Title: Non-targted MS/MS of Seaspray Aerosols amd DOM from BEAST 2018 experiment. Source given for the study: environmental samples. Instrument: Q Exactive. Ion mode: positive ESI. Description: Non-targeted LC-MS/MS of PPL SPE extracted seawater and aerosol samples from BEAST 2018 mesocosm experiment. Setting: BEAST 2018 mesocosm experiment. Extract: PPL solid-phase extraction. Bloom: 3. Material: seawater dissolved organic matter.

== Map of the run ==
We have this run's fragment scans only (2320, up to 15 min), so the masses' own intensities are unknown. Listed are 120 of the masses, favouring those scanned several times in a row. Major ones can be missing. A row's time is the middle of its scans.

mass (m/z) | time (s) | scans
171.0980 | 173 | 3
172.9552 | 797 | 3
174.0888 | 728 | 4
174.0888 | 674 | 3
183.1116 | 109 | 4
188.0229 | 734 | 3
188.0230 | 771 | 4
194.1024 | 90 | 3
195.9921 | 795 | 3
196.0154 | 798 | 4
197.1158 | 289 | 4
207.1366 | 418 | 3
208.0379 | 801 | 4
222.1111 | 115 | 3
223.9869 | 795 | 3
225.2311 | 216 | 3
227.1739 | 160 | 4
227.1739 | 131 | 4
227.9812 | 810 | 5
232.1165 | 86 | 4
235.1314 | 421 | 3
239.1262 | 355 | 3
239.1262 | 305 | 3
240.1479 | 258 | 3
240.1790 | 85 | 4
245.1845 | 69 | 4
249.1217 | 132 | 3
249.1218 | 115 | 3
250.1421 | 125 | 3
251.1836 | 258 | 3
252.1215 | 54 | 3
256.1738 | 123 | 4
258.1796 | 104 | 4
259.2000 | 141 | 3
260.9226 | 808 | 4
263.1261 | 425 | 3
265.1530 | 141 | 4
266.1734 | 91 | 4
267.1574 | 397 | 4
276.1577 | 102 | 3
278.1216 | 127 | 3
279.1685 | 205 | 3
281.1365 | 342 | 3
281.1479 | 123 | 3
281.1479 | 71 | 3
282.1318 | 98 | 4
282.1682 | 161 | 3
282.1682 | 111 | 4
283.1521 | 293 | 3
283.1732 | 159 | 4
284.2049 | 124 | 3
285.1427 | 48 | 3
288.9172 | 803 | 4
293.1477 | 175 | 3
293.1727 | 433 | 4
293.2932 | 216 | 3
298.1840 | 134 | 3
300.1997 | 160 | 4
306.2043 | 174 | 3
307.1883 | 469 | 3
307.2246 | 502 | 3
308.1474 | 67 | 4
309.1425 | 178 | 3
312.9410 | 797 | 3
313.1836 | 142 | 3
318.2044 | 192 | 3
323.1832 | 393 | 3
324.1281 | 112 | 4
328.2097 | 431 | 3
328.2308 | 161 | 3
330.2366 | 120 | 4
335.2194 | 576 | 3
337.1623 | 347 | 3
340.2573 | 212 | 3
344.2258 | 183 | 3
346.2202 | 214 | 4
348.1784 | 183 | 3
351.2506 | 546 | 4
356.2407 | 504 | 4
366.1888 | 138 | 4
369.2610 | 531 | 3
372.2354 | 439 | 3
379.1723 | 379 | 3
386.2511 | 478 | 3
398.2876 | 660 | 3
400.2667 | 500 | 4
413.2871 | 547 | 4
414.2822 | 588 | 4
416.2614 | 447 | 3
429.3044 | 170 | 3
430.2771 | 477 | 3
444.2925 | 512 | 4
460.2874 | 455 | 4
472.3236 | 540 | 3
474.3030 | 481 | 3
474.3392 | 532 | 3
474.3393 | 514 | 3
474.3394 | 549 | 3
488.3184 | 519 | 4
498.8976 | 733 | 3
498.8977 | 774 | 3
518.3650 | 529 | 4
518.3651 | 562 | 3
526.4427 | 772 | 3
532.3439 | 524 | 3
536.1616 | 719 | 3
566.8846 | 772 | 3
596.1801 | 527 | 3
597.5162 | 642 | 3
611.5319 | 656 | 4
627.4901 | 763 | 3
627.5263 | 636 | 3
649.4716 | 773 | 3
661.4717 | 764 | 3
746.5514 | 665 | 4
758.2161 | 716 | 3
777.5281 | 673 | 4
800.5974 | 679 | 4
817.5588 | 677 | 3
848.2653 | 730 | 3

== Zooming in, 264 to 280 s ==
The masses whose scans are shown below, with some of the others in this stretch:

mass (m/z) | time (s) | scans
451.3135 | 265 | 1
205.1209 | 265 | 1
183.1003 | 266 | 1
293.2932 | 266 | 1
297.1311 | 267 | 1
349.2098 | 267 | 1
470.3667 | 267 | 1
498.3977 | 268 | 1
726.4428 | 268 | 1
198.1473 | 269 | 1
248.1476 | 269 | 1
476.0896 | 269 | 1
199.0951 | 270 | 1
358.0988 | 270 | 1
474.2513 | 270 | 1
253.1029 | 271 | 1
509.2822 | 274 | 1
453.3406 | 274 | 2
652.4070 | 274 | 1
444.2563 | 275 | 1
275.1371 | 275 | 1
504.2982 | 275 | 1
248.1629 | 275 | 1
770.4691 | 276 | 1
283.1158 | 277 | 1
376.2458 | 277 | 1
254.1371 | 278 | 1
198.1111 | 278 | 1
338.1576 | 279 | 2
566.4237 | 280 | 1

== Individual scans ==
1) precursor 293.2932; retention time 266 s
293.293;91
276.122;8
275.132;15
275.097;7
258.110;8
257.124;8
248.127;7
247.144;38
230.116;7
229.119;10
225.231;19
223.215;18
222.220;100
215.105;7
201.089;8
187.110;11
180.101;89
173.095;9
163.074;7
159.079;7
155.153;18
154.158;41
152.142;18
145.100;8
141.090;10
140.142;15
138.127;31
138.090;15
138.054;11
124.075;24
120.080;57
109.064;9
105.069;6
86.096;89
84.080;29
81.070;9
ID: Ion formula C19H37N2+; adduct and structure open. This scan alone may not settle the call. Estimated probability 0.97.
Annotated peaks:
  m/z 81.070 C6H9+
  m/z 84.080 C5H10N+
  m/z 86.096 C5H12N+
  m/z 105.069 C8H9+
  m/z 120.080 C8H10N+
  m/z 138.127 C9H16N+
  m/z 140.142 C9H18N+
  m/z 145.100 C11H13+
  m/z 152.142 C10H18N+
  m/z 154.158 C10H20N+
  m/z 155.153 C9H19N2+
  m/z 222.220 C15H28N+ (C4H9N lost)
  m/z 223.215 C14H27N2+ (C5H10 lost)
  m/z 225.231 C14H29N2+ (C5H8 lost)
  m/z 293.293 precursor

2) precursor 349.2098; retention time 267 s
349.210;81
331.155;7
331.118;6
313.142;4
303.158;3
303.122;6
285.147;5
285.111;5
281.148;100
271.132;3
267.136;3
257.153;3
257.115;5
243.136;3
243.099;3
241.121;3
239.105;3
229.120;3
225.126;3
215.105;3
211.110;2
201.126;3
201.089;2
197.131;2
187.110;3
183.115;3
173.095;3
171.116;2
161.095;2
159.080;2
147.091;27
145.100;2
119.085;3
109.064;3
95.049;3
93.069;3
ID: Ion formula probably C19H29N2O4+. Estimated probability 0.58.
Annotated peaks:
  m/z 147.091 C9H11N2+
  m/z 257.115 C16H17O3+
  m/z 281.148 C14H21N2O4+ (C5H8 lost)
  m/z 285.147 C18H21O3+
  m/z 349.210 precursor

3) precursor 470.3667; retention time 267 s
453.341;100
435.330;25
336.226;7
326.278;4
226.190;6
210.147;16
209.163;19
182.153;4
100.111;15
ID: Tentatively O=C1CCCCC(=O)NCCCCCCNC(=O)CCCCC(=O)NCCCCCCN1 (C24H44N4O4, [M+NH4]+). Estimated probability 0.68. Class: Lactams.
Ranked candidates for C24H44N4O4 [M+NH4]+:
  O=C1CCCCC(=O)NCCCCCCNC(=O)CCCCC(=O)NCCCCCCN1 (0.68)
  not listed (0.32)
Annotated peaks:
  m/z 100.111 C6H14N+
  m/z 209.163 C12H21N2O+
  m/z 210.147 C12H20NO2+
  m/z 226.190 C12H24N3O+
  m/z 435.330 C24H43N4O3+ (H2O + NH3 lost)
  m/z 453.341 C24H45N4O4+ (NH3 lost)

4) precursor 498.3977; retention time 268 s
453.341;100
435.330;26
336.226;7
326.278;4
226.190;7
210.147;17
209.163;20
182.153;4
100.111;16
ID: Neutral losses: C2H7N to 453.341. By mass alone: 100.111 C6H14N+.

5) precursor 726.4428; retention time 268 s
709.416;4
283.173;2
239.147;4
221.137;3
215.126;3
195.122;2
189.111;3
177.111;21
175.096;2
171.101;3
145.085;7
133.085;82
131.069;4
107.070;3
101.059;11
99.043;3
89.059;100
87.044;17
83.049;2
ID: C31H68NO17+; most likely C31H64O17 as [M+NH4]+. No structure assigned. Estimated probability 0.81. Class: Glycerolipids.
Ranked candidates for C31H64O17 [M+NH4]+:
  OCCOCCOCCOCCOCCOCCOCCOCC(O)COCCOCCOCCOCCOCCOCCOCCO (in silico) (0.07)
  OCCOCCOCCOCCOCCOCCOCCOCCOCC(O)COCCOCCOCCOCCOCCOCCO (in silico) (0.03)
  not listed (0.90)
Annotated peaks:
  m/z 87.044 C4H7O2+
  m/z 89.059 C4H9O2+
  m/z 101.059 C5H9O2+
  m/z 131.069 C6H11O3+
  m/z 133.085 C6H13O3+
  m/z 145.085 C7H13O3+
  m/z 177.111 C8H17O4+
  m/z 239.147 C10H23O6+
  m/z 709.416 C31H65O17+ (NH3 lost)

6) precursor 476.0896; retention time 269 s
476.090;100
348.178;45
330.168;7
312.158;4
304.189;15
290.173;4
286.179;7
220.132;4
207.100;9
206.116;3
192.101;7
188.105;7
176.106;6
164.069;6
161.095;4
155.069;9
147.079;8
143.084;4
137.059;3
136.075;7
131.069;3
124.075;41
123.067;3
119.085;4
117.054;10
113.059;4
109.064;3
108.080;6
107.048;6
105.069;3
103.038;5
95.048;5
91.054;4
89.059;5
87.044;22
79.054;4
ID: By mass alone: 155.069 C8H11O3+, 143.084 C11H11+, 137.059 C8H9O2+, 136.075 C8H10NO+, 131.069 C6H11O3+, 124.075 C7H10NO+, 119.085 C9H11+, 117.054 C5H9O3+, 113.059 C6H9O2+, 109.064 C7H9O+, 108.080 C7H10N+, 107.048 C7H7O+, 105.069 C8H9+, 103.038 C4H7O3+, 95.048 C6H7O+, 91.054 C7H7+, 89.059 C4H9O2+, 87.044 C4H7O2+, 79.054 C6H7+.

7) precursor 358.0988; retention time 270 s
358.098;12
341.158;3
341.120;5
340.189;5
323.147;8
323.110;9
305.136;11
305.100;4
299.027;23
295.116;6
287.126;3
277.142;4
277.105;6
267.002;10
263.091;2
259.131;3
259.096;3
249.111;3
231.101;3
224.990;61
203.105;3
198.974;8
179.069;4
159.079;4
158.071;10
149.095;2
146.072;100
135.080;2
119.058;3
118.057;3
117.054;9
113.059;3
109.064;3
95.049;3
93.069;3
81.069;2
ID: Reads as metal adduct ion. Estimated probability 0.52.

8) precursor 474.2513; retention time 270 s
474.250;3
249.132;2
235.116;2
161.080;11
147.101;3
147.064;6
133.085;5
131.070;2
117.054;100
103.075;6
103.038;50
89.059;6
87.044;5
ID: [M+NH4]+ of C19H36O12, probably COC(=O)COCCOCCOCCOCCOCCOCCOCCOCC(=O)O. Estimated probability 0.72. Class: Carboxylic acids and derivatives.
Ranked candidates for C19H36O12 [M+NH4]+:
  COC(=O)COCCOCCOCCOCCOCCOCCOCCOCC(=O)O (0.72)
  not listed (0.28)
Annotated peaks:
  m/z 87.044 C4H7O2+
  m/z 89.059 C4H9O2+
  m/z 103.038 C4H7O3+
  m/z 103.075 C5H11O2+
  m/z 117.054 C5H9O3+ (piece *CCOCC(=O)OC)
  m/z 133.085 C6H13O3+
  m/z 147.064 C6H11O4+
  m/z 161.080 C7H13O4+ (piece *CCOCCOCC(=O)OC)
  m/z 474.250 precursor

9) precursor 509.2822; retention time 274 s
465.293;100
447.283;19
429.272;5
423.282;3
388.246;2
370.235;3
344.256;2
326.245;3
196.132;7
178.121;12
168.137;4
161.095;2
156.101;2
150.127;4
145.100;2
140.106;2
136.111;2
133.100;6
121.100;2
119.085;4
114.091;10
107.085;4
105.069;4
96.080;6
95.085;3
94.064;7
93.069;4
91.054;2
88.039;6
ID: Ion formula probably C26H41N2O8+. Estimated probability 0.65.
Annotated peaks:
  m/z 88.039 C3H6NO2+
  m/z 94.064 C6H8N+
  m/z 96.080 C6H10N+
  m/z 114.091 C6H12NO+
  m/z 119.085 C9H11+
  m/z 133.100 C10H13+
  m/z 150.127 C10H16N+
  m/z 178.121 C11H16NO+
  m/z 196.132 C11H18NO2+
  m/z 429.272 C25H37N2O4+ (CH4O4 lost)
  m/z 447.283 C25H39N2O5+ (CH2O3 lost)
  m/z 465.293 C25H41N2O6+ (CO2 lost)

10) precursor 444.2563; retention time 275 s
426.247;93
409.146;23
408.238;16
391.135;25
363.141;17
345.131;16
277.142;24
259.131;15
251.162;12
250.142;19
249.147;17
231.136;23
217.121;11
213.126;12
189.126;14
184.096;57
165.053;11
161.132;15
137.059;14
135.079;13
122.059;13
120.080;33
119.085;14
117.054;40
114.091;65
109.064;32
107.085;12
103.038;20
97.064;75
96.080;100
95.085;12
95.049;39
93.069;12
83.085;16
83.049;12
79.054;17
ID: Ion formula C22H38NO8+; adduct and structure open. Estimated probability 0.99.
Annotated peaks:
  m/z 79.054 C6H7+
  m/z 83.049 C5H7O+
  m/z 83.085 C6H11+
  m/z 93.069 C7H9+
  m/z 95.049 C6H7O+
  m/z 95.085 C7H11+
  m/z 96.080 C6H10N+
  m/z 97.064 C6H9O+
  m/z 103.038 C4H7O3+
  m/z 107.085 C8H11+
  m/z 109.064 C7H9O+
  m/z 114.091 C6H12NO+
  m/z 117.054 C5H9O3+
  m/z 119.085 C9H11+
  m/z 120.080 C8H10N+
  m/z 122.059 C7H8NO+
  m/z 135.079 C9H11O+
  m/z 137.059 C8H9O2+
  m/z 161.132 C12H17+
  m/z 165.053 C9H9O3+
  m/z 184.096 C9H14NO3+
  m/z 189.126 C13H17O+
  m/z 213.126 C15H17O+
  m/z 217.121 C14H17O2+
  m/z 231.136 C15H19O2+
  m/z 249.147 C15H21O3+
  m/z 250.142 C14H20NO3+
  m/z 251.162 C15H23O3+
  m/z 426.247 C22H36NO7+ (H2O lost)

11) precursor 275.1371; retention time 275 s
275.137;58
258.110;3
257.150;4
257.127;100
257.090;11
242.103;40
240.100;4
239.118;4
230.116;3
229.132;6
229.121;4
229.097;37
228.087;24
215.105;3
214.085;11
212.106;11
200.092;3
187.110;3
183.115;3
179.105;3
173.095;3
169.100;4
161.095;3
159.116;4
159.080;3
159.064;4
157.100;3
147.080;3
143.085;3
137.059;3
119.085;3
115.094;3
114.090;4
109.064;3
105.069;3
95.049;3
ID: C15H19N2O3+; most likely C15H18N2O3 as [M+H]+. No structure assigned. Estimated probability 0.73.
Annotated peaks:
  m/z 212.106 C14H14NO+ (CH5NO2 lost)
  m/z 214.085 C13H12NO2+ (C2H7NO lost)
  m/z 228.087 C13H12N2O2+•
  m/z 229.132 C14H17N2O+ (CH2O2 lost)
  m/z 242.103 C14H14N2O2+•
  m/z 257.127 C15H17N2O2+ (H2O lost)
  m/z 275.137 precursor

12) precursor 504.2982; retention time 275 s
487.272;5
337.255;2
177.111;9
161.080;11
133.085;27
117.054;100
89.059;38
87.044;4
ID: [M+NH4]+ of C21H42O12, probably COC(=O)COCCOCCOCCOCCOCCOCCOCCOCCOCCO. Estimated probability 0.78. Class: Carboxylic acids and derivatives.
Ranked candidates for C21H42O12 [M+NH4]+:
  COC(=O)COCCOCCOCCOCCOCCOCCOCCOCCOCCO (0.78)
  not listed (0.22)
Annotated peaks:
  m/z 87.044 C4H7O2+
  m/z 89.059 C4H9O2+ (piece *CCOCCO)
  m/z 117.054 C5H9O3+
  m/z 133.085 C6H13O3+ (piece *CCOCCOCCO)
  m/z 161.080 C7H13O4+
  m/z 177.111 C8H17O4+ (piece *CCOCCOCCOCCO)
  m/z 487.272 C21H43O12+ (NH3 lost)

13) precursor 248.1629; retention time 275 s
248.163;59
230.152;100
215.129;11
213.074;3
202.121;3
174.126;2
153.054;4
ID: C15H22NO2+; most likely C15H21NO2 as [M+H]+. No structure assigned. Estimated probability 0.80.
Annotated peaks:
  m/z 215.129 C14H17NO+•
  m/z 230.152 C15H20NO+ (H2O lost)
  m/z 248.163 precursor

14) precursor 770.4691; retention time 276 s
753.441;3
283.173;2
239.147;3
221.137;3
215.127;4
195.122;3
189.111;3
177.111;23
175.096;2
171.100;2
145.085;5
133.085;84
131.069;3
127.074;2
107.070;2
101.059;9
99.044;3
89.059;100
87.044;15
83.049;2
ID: C33H72NO18+; most likely C33H68O18 as [M+NH4]+. No structure assigned. Estimated probability 0.90.
Ranked candidates for C33H68O18 [M+NH4]+:
  OCCOCCOCCOCCOCCOCC(COCCOCCOCCOCCOCCO)OCCOCCOCCOCCOCCO (0.13)
  not listed (0.87)
Annotated peaks:
  m/z 87.044 C4H7O2+
  m/z 89.059 C4H9O2+
  m/z 101.059 C5H9O2+
  m/z 133.085 C6H13O3+
  m/z 145.085 C7H13O3+
  m/z 177.111 C8H17O4+
  m/z 215.127 C11H19O4+

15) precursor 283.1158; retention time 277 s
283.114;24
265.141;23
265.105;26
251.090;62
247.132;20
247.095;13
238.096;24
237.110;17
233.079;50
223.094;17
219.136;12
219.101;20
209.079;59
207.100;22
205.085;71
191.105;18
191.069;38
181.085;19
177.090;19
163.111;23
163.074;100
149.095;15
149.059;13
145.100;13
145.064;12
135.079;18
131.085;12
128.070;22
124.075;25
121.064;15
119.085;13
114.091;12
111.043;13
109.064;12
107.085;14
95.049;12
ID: Ion formula C14H19O6+; adduct and structure open. Estimated probability 1.00.
Annotated peaks:
  m/z 95.049 C6H7O+
  m/z 107.085 C8H11+
  m/z 109.064 C7H9O+
  m/z 111.043 C6H7O2+
  m/z 119.085 C9H11+
  m/z 121.064 C8H9O+
  m/z 131.085 C10H11+
  m/z 135.079 C9H11O+
  m/z 145.064 C10H9O+
  m/z 145.100 C11H13+
  m/z 149.059 C9H9O2+
  m/z 149.095 C10H13O+
  m/z 163.074 C10H11O2+
  m/z 163.111 C11H15O+
  m/z 177.090 C11H13O2+
  m/z 181.085 C10H13O3+
  m/z 191.069 C11H11O3+ (C3H8O3 lost)
  m/z 191.105 C12H15O2+ (C2H4O4 lost)
  m/z 205.085 C12H13O3+ (C2H6O3 lost)
  m/z 207.100 C12H15O3+ (C2H4O3 lost)
  m/z 209.079 C11H13O4+ (C3H6O2 lost)
  m/z 219.101 C13H15O3+ (CH2O2 + H2O lost)
  m/z 223.094 C12H15O4+ (C2H4O2 lost)
  m/z 233.079 C13H13O4+
  m/z 237.110 C13H17O4+ (CH2O2 lost)
  m/z 247.095 C14H15O4+ (2 H2O lost)
  m/z 251.090 C13H15O5+ (CH4O lost)
  m/z 265.105 C14H17O5+ (H2O lost)
  m/z 283.114 precursor

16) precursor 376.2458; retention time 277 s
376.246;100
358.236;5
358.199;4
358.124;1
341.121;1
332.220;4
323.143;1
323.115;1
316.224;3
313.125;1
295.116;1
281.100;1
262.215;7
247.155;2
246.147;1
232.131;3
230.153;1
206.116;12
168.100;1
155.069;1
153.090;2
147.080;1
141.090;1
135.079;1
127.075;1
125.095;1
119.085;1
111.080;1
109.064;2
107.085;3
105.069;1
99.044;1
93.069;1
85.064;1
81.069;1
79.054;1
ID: Ion formula C22H34NO4+; adduct and structure open. Estimated probability 0.99.
Annotated peaks:
  m/z 79.054 C6H7+
  m/z 81.069 C6H9+
  m/z 85.064 C5H9O+
  m/z 93.069 C7H9+
  m/z 99.044 C5H7O2+
  m/z 105.069 C8H9+
  m/z 107.085 C8H11+
  m/z 109.064 C7H9O+
  m/z 111.080 C7H11O+
  m/z 119.085 C9H11+
  m/z 125.095 C8H13O+
  m/z 127.075 C7H11O2+
  m/z 135.079 C9H11O+
  m/z 141.090 C8H13O2+
  m/z 147.080 C10H11O+
  m/z 153.090 C9H13O2+
  m/z 155.069 C8H11O3+
  m/z 168.100 C9H14NO2+
  m/z 206.116 C12H16NO2+
  m/z 230.153 C15H20NO+
  m/z 232.131 C14H18NO2+
  m/z 246.147 C15H20NO2+
  m/z 247.155 C15H21NO2+•
  m/z 262.215 C17H28NO+
  m/z 332.220 C20H30NO3+ (C2H4O lost)
  m/z 358.236 C22H32NO3+ (H2O lost)
  m/z 376.246 precursor

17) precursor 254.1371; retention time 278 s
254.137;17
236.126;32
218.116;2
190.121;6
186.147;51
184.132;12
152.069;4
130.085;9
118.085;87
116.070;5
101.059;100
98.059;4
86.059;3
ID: Ion formula C13H20NO4+; adduct and structure open. Estimated probability 0.96.
Annotated peaks:
  m/z 98.059 C5H8NO+
  m/z 101.059 C5H9O2+
  m/z 116.070 C5H10NO2+
  m/z 118.085 C5H12NO2+
  m/z 130.085 C6H12NO2+
  m/z 152.069 C8H10NO2+
  m/z 184.132 C10H18NO2+ (C3H2O2 lost)
  m/z 190.121 C12H16NO+ (CH2O2 + H2O lost)
  m/z 236.126 C13H18NO3+ (H2O lost)
  m/z 254.137 precursor

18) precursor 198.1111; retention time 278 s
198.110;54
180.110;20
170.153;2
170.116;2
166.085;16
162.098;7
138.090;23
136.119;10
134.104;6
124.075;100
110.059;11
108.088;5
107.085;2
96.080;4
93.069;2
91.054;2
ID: C10H16NO3+; most likely C10H15NO3 as [M+H]+. No structure assigned. Estimated probability 0.70.
Annotated peaks:
  m/z 110.059 C6H8NO+ (C4H8O2 lost)
  m/z 124.075 C7H10NO+ (C3H6O2 lost)
  m/z 138.090 C8H12NO+ (C2H4O2 lost)
  m/z 166.085 C9H12NO2+ (CH4O lost)
  m/z 198.110 precursor

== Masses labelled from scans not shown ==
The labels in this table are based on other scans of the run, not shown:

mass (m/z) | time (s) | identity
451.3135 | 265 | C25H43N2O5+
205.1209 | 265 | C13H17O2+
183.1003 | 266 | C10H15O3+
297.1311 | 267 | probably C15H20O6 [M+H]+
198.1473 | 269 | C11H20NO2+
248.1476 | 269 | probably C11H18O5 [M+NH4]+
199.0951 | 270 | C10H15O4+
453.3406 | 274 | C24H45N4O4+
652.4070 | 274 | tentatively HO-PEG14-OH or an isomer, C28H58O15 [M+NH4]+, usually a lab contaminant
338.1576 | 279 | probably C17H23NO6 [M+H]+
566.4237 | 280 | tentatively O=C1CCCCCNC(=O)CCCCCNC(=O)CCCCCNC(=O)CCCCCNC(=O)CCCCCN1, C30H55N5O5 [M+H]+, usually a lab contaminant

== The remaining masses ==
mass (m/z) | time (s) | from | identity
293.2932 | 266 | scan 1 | probably C19H37N2+
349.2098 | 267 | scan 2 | tentatively C19H29N2O4+
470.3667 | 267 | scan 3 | tentatively O=C1CCCCC(=O)NCCCCCCNC(=O)CCCCC(=O)NCCCCCCN1, C24H44N4O4 [M+NH4]+, usually a lab contaminant
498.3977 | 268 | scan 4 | no label
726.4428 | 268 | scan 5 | probably C31H64O17 [M+NH4]+, in a PEG-type series, so probably a contaminant
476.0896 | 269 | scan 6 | no label
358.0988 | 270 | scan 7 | probably a metal adduct ion
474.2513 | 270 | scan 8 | likely COC(=O)COCCOCCOCCOCCOCCOCCOCCOCC(=O)O, C19H36O12 [M+NH4]+, usually a lab contaminant
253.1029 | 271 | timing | probably [M+Na]+ of the molecule that gives 248.1476 (C11H18O5)
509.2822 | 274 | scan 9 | tentatively C26H41N2O8+
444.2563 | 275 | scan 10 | C22H38NO8+
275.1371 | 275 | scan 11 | probably C15H18N2O3 [M+H]+
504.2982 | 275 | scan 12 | likely COC(=O)COCCOCCOCCOCCOCCOCCOCCOCCOCCO, C21H42O12 [M+NH4]+, usually a lab contaminant
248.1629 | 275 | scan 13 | probably C15H21NO2 [M+H]+
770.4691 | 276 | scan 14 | probably C33H68O18 [M+NH4]+, in a PEG-type series, so probably a contaminant
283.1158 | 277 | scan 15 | C14H19O6+
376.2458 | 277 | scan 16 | C22H34NO4+
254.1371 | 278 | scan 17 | C13H20NO4+
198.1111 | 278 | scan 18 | probably C10H15NO3 [M+H]+

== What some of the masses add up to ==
- At 269 s, 2 masses probably come from one molecule, C11H18O5: 248.1476 [M+NH4]+ and 253.1029 [M+Na]+.